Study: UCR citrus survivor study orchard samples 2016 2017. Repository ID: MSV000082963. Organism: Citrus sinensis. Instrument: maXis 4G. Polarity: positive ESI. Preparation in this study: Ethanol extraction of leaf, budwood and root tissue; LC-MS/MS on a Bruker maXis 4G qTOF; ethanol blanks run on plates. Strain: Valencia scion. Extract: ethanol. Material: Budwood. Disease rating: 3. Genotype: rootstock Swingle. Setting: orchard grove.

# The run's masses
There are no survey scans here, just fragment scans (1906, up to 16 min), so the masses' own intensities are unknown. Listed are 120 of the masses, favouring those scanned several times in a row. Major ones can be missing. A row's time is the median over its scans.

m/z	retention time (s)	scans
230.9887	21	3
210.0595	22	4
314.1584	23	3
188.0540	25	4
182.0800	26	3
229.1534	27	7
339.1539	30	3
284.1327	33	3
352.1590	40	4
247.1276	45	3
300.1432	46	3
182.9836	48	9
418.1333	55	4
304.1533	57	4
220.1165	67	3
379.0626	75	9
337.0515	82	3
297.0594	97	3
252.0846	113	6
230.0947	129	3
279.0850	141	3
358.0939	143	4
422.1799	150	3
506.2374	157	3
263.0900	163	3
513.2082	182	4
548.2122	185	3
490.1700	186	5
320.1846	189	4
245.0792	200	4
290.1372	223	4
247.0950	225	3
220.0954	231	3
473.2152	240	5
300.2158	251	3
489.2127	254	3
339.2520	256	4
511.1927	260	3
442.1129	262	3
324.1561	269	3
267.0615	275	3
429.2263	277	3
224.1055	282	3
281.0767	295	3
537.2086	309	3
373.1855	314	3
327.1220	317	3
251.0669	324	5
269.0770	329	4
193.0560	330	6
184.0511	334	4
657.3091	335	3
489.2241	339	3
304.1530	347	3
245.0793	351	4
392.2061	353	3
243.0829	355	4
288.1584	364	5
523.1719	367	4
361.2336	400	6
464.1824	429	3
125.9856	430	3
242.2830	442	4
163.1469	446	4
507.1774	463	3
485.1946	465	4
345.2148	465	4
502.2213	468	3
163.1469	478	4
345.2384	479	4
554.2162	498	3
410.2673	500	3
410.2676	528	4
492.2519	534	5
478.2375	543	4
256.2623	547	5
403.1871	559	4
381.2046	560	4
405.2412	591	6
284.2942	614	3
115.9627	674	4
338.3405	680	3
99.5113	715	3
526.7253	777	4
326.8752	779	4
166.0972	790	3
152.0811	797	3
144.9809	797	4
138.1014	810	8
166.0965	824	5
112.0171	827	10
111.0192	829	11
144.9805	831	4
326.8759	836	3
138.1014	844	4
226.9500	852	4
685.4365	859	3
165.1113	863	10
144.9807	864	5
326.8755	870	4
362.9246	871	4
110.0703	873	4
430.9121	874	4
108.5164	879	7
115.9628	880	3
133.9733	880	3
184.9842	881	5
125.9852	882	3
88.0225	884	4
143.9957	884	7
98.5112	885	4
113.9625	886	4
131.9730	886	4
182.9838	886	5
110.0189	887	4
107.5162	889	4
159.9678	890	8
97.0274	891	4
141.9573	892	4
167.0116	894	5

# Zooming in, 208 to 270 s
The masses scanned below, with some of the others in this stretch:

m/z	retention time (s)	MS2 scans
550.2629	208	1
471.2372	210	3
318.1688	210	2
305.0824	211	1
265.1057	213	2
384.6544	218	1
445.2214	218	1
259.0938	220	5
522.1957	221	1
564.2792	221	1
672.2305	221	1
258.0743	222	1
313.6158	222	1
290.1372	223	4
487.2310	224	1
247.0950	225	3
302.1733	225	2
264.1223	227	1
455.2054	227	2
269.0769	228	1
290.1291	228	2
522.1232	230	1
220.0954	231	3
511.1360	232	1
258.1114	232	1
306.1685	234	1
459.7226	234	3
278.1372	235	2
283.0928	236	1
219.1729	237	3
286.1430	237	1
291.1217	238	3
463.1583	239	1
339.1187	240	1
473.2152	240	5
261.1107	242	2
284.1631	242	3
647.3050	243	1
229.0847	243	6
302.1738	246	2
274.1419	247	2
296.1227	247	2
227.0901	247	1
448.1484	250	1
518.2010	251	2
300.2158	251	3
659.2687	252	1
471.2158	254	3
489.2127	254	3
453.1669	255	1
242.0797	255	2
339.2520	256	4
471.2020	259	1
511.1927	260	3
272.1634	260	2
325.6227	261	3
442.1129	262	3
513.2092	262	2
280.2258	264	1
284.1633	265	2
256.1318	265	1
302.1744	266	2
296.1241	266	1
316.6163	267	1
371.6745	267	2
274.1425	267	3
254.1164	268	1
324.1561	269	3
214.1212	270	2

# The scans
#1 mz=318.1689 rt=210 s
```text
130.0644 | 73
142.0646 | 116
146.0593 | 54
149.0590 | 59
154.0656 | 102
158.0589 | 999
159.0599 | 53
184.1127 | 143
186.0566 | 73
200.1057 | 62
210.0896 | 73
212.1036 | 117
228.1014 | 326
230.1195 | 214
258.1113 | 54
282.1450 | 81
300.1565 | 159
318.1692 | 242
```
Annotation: Composition C18H24NO4+; not identified further.
Fragment ions: m/z 318.1692 C18H24NO4+ (precursor); m/z 300.1565 C18H22NO3+ loss of H2O; m/z 282.1450 C18H20NO2+ loss of 2 H2O; m/z 258.1113 C15H16NO3+ loss of C3H8O; m/z 228.1014 C14H14NO2+ loss of C4H10O2; m/z 212.1036 C14H14NO+; m/z 200.1057 C13H14NO+; m/z 158.0589 C10H8NO+; m/z 149.0590 C9H9O2+; m/z 146.0593 C9H8NO+; m/z 142.0646 C10H8N+; m/z 130.0644 C9H8N+

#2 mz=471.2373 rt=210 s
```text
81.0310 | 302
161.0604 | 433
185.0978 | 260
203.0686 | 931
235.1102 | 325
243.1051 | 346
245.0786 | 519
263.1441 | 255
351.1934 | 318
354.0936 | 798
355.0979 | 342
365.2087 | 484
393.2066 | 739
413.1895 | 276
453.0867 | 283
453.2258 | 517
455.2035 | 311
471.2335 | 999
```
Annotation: Tentative composition C27H35O7+.
Fragment ions: m/z 471.2335 C27H35O7+ (precursor); m/z 455.2035 C26H31O7+ loss of CH4; m/z 453.2258 C27H33O6+ loss of H2O; m/z 413.1895 C24H29O6+ loss of C3H6O; m/z 393.2066 C25H29O4+ loss of C2H6O3; m/z 365.2087 C24H29O3+; m/z 351.1934 C23H27O3+; m/z 245.0786 C14H13O4+; m/z 235.1102 C17H15O+; m/z 203.0686 C12H11O3+
Chance of each structure for C27H34O7 [M+H]+: COC(=O)CC1C(C)(C)C(O)C2CC3C4=CC(=O)OC(c5ccoc5)C4(C)CCC3C1(C)C2=O, p=0.14; COC(=O)CC1C(C)(C)C(O)C2C=C3C4CC(=O)OC(c5ccoc5)C4(C)CCC3C1(C)C2=O, p=0.03; not listed, p=0.83

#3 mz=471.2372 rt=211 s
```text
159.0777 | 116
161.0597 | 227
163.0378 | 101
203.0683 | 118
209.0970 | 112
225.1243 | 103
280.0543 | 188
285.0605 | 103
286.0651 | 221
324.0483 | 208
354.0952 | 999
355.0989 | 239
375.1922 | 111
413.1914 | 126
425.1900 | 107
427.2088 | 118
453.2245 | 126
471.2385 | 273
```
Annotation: Tentative composition C27H35O7+. A better scan would help confirm this.

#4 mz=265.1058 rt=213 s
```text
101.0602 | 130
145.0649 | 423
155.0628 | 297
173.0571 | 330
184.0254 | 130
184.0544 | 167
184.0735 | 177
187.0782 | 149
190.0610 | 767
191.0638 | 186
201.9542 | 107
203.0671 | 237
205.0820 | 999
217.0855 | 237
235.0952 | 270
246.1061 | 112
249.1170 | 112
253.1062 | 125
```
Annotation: Tentative composition C14H17O5+. A better scan would help confirm this.
Fragment ions: m/z 235.0952 C13H15O4+ loss of CH2O; m/z 217.0855 C13H13O3+ loss of CH4O2; m/z 203.0671 C12H11O3+ loss of C2H6O2; m/z 173.0571 C11H9O2+ loss of C3H8O3; m/z 145.0649 C10H9O+; m/z 101.0602 C5H9O2+

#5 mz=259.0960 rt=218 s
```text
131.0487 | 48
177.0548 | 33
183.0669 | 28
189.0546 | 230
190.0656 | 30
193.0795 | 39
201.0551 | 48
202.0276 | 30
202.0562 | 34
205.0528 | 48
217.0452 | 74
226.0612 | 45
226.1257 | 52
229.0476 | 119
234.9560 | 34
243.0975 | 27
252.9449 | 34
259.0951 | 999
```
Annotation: Composition C15H15O4+; not identified further.
Fragment ions: m/z 259.0951 C15H15O4+ (precursor); m/z 229.0476 C13H9O4+ loss of C2H6; m/z 189.0546 C11H9O3+ loss of C4H6O; m/z 177.0548 C10H9O3+ loss of C5H6O; m/z 131.0487 C9H7O+

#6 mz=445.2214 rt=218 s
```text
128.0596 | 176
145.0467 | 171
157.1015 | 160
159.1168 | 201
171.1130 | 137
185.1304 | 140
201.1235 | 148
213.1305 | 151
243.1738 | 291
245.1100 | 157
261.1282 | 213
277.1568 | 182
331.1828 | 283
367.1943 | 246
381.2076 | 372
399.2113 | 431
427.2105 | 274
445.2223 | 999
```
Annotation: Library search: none. No confident formula. Losses from the precursor: H2O to 427.2105, CH2O2 to 399.2113. By mass alone: 159.1168 C12H15+.

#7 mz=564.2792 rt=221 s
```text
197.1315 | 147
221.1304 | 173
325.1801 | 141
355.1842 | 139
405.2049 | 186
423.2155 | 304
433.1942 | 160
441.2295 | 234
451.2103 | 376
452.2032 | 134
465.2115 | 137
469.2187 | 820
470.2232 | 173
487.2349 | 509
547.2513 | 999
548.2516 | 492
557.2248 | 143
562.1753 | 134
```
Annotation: Tentative composition C29H42NO10+.
Fragment ions: m/z 547.2513 C29H39O10+ loss of NH3; m/z 469.2187 C27H33O7+; m/z 452.2032 C26H30NO6+; m/z 451.2103 C27H31O6+; m/z 433.1942 C27H29O5+; m/z 405.2049 C26H29O4+; m/z 325.1801 C21H25O3+; m/z 221.1304 C17H17+; m/z 197.1315 C15H17+

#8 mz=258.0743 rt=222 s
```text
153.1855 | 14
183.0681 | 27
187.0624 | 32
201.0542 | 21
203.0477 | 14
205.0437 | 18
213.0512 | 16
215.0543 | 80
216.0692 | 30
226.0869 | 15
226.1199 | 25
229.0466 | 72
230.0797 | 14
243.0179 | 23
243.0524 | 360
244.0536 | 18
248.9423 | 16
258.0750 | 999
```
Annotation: Tentative composition C14H12NO4+. A better scan would help confirm this.
Fragment ions: m/z 258.0750 C14H12NO4+ (precursor); m/z 229.0466 C13H9O4+ loss of CH3N; m/z 213.0512 C13H9O3+ loss of CH3NO; m/z 201.0542 C12H9O3+ loss of C2H3NO

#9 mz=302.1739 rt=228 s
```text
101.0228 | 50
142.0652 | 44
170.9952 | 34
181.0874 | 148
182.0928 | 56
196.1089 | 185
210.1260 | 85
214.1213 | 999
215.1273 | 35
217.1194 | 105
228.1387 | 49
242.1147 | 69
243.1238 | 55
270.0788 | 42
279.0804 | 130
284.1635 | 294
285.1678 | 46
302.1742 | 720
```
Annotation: C18H24NO3+; most likely C18H23NO3 as [M+H]+. No structure assigned.
Fragment ions: m/z 302.1742 C18H24NO3+ (precursor); m/z 284.1635 C18H22NO2+ loss of H2O; m/z 242.1147 C15H16NO2+ loss of C3H8O; m/z 217.1194 C14H17O2+ loss of C4H7NO; m/z 214.1213 C14H16NO+ loss of C4H8O2; m/z 210.1260 C15H16N+ loss of C3H8O3; m/z 196.1089 C14H14N+; m/z 142.0652 C10H8N+; m/z 101.0228 C4H5O3+

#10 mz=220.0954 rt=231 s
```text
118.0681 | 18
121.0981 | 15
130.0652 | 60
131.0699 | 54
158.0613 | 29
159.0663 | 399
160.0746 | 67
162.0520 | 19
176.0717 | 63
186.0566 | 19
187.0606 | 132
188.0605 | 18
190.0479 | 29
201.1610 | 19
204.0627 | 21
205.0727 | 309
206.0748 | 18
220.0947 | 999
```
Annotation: Composition C12H14NO3+; not identified further.
Fragment ions: m/z 220.0947 C12H14NO3+ (precursor); m/z 204.0627 C11H10NO3+ loss of CH4; m/z 190.0479 C10H8NO3+ loss of C2H6; m/z 160.0746 C10H10NO+ loss of C2H4O2; m/z 131.0699 C6H11O3+ loss of C6H3N; m/z 130.0652 C9H8N+ loss of C3H6O3

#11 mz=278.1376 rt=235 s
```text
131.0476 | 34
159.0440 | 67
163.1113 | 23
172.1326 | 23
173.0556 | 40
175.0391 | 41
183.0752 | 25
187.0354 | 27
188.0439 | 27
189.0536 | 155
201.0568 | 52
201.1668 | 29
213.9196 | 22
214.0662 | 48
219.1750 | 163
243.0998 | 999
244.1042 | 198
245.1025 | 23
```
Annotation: C15H20NO4+; most likely C15H16O4 as [M+NH4]+. No structure assigned.
Fragment ions: m/z 243.0998 C15H15O3+ loss of H2O + NH3; m/z 189.0536 C11H9O3+ loss of C4H11NO; m/z 175.0391 C10H7O3+; m/z 159.0440 C10H7O2+

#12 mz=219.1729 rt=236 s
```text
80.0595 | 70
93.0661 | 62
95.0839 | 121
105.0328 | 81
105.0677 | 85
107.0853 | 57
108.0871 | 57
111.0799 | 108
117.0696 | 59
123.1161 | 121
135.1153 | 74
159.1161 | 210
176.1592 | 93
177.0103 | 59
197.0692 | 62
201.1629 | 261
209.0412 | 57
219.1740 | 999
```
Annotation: Composition C15H23O+; not identified further.
Fragment ions: m/z 219.1740 C15H23O+ (precursor); m/z 201.1629 C15H21+ loss of H2O; m/z 159.1161 C12H15+ loss of C3H8O; m/z 135.1153 C10H15+ loss of C5H8O; m/z 123.1161 C9H15+ loss of C6H8O; m/z 117.0696 C9H9+; m/z 111.0799 C7H11O+; m/z 107.0853 C8H11+; m/z 105.0677 C8H9+; m/z 105.0328 C7H5O+; m/z 95.0839 C7H11+

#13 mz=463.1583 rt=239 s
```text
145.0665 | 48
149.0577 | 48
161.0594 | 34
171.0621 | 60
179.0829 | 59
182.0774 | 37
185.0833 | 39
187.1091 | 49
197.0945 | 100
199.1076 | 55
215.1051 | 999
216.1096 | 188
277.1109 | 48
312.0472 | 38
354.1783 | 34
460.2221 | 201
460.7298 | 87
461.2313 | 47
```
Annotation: Composition C23H27O10+; not identified further. A better scan would help confirm this.
Fragment ions: m/z 215.1051 C14H15O2+; m/z 197.0945 C14H13O+; m/z 187.1091 C13H15O+; m/z 179.0829 C14H11+; m/z 149.0577 C9H9O2+

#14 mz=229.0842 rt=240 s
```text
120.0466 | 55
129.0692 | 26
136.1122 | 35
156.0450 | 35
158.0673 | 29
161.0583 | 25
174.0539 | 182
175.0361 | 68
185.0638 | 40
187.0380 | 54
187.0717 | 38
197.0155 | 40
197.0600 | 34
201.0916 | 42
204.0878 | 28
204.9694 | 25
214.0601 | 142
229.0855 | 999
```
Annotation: Tentative composition C14H13O3+.

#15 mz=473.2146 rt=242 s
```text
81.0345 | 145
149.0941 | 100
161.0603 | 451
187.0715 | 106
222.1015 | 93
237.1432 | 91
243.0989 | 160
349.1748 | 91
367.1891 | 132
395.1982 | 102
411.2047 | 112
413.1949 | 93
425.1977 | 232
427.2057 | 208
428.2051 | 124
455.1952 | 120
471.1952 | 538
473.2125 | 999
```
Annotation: Tentative composition C26H33O8+. A better scan would help confirm this.

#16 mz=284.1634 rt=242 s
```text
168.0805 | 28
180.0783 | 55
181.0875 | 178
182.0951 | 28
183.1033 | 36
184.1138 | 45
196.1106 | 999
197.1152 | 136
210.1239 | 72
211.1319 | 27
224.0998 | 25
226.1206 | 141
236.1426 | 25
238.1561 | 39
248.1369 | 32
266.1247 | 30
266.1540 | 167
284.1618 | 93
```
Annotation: C18H22NO2+; most likely C18H21NO2 as [M+H]+. No structure assigned.
Fragment ions: m/z 284.1618 C18H22NO2+ (precursor); m/z 266.1540 C18H20NO+ loss of H2O; m/z 226.1206 C15H16NO+ loss of C3H6O; m/z 196.1106 C14H14N+ loss of C4H8O2; m/z 180.0783 C13H10N+

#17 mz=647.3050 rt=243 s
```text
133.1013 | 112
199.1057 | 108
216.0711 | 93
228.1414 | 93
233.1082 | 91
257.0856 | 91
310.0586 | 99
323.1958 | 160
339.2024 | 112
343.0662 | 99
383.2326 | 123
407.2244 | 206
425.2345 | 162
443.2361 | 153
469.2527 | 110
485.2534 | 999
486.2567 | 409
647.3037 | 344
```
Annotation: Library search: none. No confident formula. Losses from the precursor: C12H20O10 to 323.1958. By mass alone: 133.1013 C10H13+.

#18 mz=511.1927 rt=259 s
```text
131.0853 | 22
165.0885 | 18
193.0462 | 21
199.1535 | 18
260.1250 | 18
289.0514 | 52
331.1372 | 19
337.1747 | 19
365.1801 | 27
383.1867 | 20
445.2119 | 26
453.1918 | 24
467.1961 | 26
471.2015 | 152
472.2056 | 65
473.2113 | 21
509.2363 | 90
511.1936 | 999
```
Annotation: Tentative composition C26H32NaO9+.
Fragment ions: m/z 511.1936 C26H32NaO9+ (precursor); m/z 471.2015 C26H31O8+ loss of HNaO; m/z 331.1372 C15H23O8+; m/z 193.0462 C8H10NaO4+; m/z 131.0853 C10H11+

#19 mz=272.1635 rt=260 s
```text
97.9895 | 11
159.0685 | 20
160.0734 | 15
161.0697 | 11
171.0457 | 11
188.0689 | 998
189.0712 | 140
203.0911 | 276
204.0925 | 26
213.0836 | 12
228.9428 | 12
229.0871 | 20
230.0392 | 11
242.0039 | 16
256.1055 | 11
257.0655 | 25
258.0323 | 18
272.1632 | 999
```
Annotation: C17H22NO2+; most likely C17H21NO2 as [M+H]+. No structure assigned.
Fragment ions: m/z 272.1632 C17H22NO2+ (precursor); m/z 188.0689 C11H10NO2+ loss of C6H12
Chance of each structure for C17H21NO2 [M+H]+: COc1cccc2c(=O)cc(CCC=C(C)C)n(C)c12 (in silico), p=0.19; not listed, p=0.81

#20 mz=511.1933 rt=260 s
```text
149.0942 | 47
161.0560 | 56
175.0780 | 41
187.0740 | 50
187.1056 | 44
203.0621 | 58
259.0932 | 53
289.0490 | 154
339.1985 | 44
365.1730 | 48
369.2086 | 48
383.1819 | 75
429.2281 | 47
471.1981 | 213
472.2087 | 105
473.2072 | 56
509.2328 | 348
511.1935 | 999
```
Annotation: Composition C26H32NaO9+; not identified further. This ion alone may not settle the call.

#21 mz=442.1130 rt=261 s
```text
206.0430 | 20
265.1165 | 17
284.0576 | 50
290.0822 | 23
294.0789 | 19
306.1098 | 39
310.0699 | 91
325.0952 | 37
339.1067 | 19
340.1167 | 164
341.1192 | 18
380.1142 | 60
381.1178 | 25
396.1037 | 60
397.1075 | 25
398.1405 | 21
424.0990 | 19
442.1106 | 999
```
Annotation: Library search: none. Formula candidates: C14H24N3O11S+, score 0.29. Losses from the precursor: H2O to 424.0990, CH2O2 to 396.1037, C5H8O4 to 310.0699.

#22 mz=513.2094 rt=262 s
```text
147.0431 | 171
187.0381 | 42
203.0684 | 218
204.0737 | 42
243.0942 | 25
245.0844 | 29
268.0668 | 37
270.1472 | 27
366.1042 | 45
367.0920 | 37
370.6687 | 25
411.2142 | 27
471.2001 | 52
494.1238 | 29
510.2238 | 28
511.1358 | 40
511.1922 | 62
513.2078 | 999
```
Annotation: Tentative composition C26H34NaO9+. A better scan would help confirm this.
Fragment ions: m/z 513.2078 C26H34NaO9+ (precursor); m/z 471.2001 C26H31O8+; m/z 245.0844 C7H17O9+; m/z 203.0684 C12H11O3+; m/z 187.0381 C11H7O3+; m/z 147.0431 C9H7O2+
Chance of each structure for C26H34O9 [M+Na]+: Bryophyllin B, CC(=O)OC1CC(O)CC2(O)CCC3C4C(CC5(C)C(c6ccc(=O)oc6)CCC35O)OC(O)C142, p=0.10; not listed, p=0.90

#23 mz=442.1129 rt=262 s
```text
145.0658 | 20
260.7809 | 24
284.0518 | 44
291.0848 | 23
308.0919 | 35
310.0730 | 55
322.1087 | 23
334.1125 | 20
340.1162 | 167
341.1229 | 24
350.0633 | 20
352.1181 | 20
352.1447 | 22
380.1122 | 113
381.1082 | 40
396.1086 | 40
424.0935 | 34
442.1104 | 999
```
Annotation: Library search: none. No confident formula.

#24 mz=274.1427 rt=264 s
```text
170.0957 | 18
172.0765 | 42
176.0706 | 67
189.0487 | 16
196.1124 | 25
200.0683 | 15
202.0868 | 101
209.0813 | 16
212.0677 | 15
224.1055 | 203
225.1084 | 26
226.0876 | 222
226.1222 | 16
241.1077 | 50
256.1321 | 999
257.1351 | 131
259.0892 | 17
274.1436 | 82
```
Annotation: C16H20NO3+; most likely C16H19NO3 as [M+H]+. No structure assigned. Class: Quinolines and derivatives.
Fragment ions: m/z 274.1436 C16H20NO3+ (precursor); m/z 256.1321 C16H18NO2+ loss of H2O; m/z 224.1055 C15H14NO+; m/z 176.0706 C10H10NO2+ loss of C6H10O
Chance of each structure for C16H19NO3 [M+H]+: COc1c(C=CC(C)(C)O)c(=O)n(C)c2ccccc12, p=0.45; not listed, p=0.55

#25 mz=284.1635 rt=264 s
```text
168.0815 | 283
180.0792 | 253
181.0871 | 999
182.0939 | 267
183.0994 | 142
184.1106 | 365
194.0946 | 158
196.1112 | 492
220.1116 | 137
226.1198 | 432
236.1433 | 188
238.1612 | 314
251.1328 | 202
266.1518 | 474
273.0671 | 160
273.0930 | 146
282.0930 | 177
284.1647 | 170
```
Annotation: Composition C18H22NO2+; not identified further.
Fragment ions: m/z 284.1647 C18H22NO2+ (precursor); m/z 266.1518 C18H20NO+ loss of H2O; m/z 236.1433 C17H18N+ loss of CH4O2; m/z 226.1198 C15H16NO+ loss of C3H6O; m/z 220.1116 C16H14N+; m/z 196.1112 C14H14N+ loss of C4H8O2; m/z 194.0946 C14H12N+ loss of C4H10O2; m/z 184.1106 C13H14N+; m/z 182.0939 C13H12N+; m/z 180.0792 C13H10N+

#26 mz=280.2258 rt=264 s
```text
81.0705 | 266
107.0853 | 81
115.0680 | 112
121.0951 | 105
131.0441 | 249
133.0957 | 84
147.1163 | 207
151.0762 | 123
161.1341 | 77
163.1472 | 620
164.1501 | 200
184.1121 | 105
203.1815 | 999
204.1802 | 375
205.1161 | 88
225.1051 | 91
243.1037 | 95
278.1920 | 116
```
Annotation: Tentative composition C17H30NO2+. Some main peaks are unassigned, so the spectrum may be mixed.

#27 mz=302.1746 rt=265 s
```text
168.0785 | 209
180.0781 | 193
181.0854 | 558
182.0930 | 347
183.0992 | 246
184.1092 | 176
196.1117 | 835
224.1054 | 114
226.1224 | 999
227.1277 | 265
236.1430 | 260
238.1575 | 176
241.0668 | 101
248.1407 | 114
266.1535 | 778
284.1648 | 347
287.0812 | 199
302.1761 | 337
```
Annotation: C18H24NO3+; most likely C18H23NO3 as [M+H]+. No structure assigned.
Fragment ions: m/z 302.1761 C18H24NO3+ (precursor); m/z 284.1648 C18H22NO2+ loss of H2O; m/z 266.1535 C18H20NO+ loss of 2 H2O; m/z 248.1407 C18H18N+ loss of 3 H2O; m/z 238.1575 C17H20N+ loss of CH2O2 + H2O; m/z 236.1430 C17H18N+; m/z 226.1224 C15H16NO+ loss of C3H8O2; m/z 224.1054 C15H14NO+; m/z 196.1117 C14H14N+; m/z 184.1092 C13H14N+; m/z 183.0992 C10H15O3+; m/z 181.0854 C10H13O3+; m/z 168.0785 C12H10N+

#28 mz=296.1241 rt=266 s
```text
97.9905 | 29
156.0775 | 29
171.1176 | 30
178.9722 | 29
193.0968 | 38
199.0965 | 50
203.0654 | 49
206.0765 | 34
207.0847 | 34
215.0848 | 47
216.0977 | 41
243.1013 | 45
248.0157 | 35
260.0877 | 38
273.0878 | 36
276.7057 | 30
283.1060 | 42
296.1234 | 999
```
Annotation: Comes out with scan 24, and together they fit one molecule, C16H19NO3, as [M+H]+ there and [M+Na]+ here. That would make the ion C16H19NNaO3+.

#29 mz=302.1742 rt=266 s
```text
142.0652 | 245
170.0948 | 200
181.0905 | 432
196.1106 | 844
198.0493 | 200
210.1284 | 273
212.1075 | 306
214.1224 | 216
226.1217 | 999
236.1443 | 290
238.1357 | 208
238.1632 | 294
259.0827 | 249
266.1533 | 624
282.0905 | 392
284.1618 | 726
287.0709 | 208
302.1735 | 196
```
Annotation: C18H24NO3+; most likely C18H23NO3 as [M+H]+. No structure assigned.
Fragment ions: m/z 302.1735 C18H24NO3+ (precursor); m/z 284.1618 C18H22NO2+ loss of H2O; m/z 266.1533 C18H20NO+ loss of 2 H2O; m/z 226.1217 C15H16NO+ loss of C3H8O2; m/z 214.1224 C14H16NO+ loss of C4H8O2; m/z 196.1106 C14H14N+; m/z 170.0948 C12H12N+; m/z 142.0652 C10H8N+

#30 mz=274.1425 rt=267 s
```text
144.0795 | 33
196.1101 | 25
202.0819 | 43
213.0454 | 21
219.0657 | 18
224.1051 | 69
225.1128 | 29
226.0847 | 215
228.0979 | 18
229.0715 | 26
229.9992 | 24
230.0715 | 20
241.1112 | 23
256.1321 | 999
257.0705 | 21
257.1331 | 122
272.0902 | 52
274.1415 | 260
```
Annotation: C16H20NO3+; most likely C16H19NO3 as [M+H]+. No structure assigned.
Fragment ions: m/z 274.1415 C16H20NO3+ (precursor); m/z 256.1321 C16H18NO2+ loss of H2O; m/z 226.0847 C14H12NO2+; m/z 224.1051 C15H14NO+
Chance of each structure for C16H19NO3 [M+H]+: COc1c(C=CC(C)(C)O)c(=O)n(C)c2ccccc12, p=0.45; not listed, p=0.55

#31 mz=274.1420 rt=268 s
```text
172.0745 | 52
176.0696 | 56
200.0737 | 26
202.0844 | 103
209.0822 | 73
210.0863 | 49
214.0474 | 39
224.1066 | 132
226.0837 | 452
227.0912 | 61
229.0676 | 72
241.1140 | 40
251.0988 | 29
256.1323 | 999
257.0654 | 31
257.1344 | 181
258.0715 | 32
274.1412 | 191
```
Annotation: C16H20NO3+; most likely C16H19NO3 as [M+H]+. No structure assigned.
Fragment ions: m/z 274.1412 C16H20NO3+ (precursor); m/z 256.1323 C16H18NO2+ loss of H2O; m/z 226.0837 C14H12NO2+; m/z 224.1066 C15H14NO+; m/z 202.0844 C12H12NO2+ loss of C4H8O; m/z 176.0696 C10H10NO2+ loss of C6H10O; m/z 172.0745 C11H10NO+
Chance of each structure for C16H19NO3 [M+H]+: COc1c(C=CC(C)(C)O)c(=O)n(C)c2ccccc12, p=0.45; not listed, p=0.55

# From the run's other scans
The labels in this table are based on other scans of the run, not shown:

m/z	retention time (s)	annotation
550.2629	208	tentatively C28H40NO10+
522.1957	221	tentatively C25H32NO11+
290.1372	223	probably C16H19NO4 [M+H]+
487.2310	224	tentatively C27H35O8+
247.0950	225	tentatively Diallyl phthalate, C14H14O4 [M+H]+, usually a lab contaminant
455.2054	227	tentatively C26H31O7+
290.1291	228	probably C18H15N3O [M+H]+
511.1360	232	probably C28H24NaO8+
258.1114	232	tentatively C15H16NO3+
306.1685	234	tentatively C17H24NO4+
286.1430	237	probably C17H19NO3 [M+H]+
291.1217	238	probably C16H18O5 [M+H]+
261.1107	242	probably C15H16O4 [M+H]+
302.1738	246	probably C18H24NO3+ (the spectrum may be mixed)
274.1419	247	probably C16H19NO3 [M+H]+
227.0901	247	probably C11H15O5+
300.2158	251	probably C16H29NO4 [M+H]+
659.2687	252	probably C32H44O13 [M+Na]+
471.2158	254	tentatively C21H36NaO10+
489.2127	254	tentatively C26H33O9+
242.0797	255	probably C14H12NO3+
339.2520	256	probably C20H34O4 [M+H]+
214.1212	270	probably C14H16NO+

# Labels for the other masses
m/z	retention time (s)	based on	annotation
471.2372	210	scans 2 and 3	tentatively C27H35O7+
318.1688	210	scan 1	C18H24NO4+
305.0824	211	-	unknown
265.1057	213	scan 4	tentatively C14H17O5+
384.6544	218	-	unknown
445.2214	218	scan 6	unknown
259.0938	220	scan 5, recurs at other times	C15H15O4+ (perhaps background, or a peak's tail)
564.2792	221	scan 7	tentatively C29H42NO10+
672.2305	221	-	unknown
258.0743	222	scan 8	tentatively C14H12NO4+
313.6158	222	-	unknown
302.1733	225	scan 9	probably C18H23NO3 [M+H]+
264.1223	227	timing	probably [M+NH4]+ of the molecule that gives 247.0950 (tentatively Diallyl phthalate), usually a lab contaminant
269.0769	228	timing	probably [M+Na]+ of the molecule that gives 247.0950 (tentatively Diallyl phthalate), usually a lab contaminant
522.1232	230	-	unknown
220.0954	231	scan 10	C12H14NO3+
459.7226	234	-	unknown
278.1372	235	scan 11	probably C15H16O4 [M+NH4]+
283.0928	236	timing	probably [M+Na]+ of the molecule that gives 278.1372 (C15H16O4)
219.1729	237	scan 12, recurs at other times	C15H23O+ (perhaps background, or a peak's tail)
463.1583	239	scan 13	probably C23H27O10+
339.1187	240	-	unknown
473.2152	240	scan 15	tentatively C26H33O8+
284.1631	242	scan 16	probably C18H21NO2 [M+H]+
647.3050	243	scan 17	unknown
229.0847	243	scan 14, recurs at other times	tentatively C14H13O3+ (perhaps background, or a peak's tail)
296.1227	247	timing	probably [M+Na]+ of the molecule that gives 274.1419 (C16H19NO3)
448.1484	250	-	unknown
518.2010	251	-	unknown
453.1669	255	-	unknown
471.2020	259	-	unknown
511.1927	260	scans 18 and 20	tentatively C26H32NaO9+
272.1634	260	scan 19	probably C17H21NO2 [M+H]+
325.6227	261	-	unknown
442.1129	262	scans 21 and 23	unknown
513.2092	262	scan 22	tentatively C26H34NaO9+
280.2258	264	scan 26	tentatively C17H30NO2+ (the spectrum may be mixed)
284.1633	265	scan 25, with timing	probably [M+H-H2O]+ of the molecule that gives 302.1744 (C18H23NO3)
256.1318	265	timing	probably [M+H-H2O]+ of the molecule that gives 274.1425 (C16H19NO3)
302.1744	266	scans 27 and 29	probably C18H23NO3 [M+H]+
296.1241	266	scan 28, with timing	probably [M+Na]+ of the molecule that gives 274.1425 (C16H19NO3)
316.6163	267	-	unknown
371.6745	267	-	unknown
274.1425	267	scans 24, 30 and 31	probably C16H19NO3 [M+H]+
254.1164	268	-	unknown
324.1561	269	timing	probably [M+Na]+ of the molecule that gives 302.1744 (C18H23NO3)

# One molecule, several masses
- At 225 s, 3 masses probably come from one molecule, tentatively Diallyl phthalate (C14H14O4), usually a lab contaminant: 247.0950 [M+H]+, 269.0769 [M+Na]+ and 264.1223 [M+NH4]+.
- At 235 s, 2 masses probably come from one molecule, C15H16O4: 278.1372 [M+NH4]+ and 283.0928 [M+Na]+.
- At 247 s, 2 masses probably come from one molecule, C16H19NO3: 274.1419 [M+H]+ and 296.1227 [M+Na]+.
- At 266 s, 3 masses probably come from one molecule, C18H23NO3: 302.1744 [M+H]+, 324.1561 [M+Na]+ and 284.1633 [M+H-H2O]+.
- At 267 s, 3 masses probably come from one molecule, C16H19NO3: 274.1425 [M+H]+, 296.1241 [M+Na]+ and 256.1318 [M+H-H2O]+.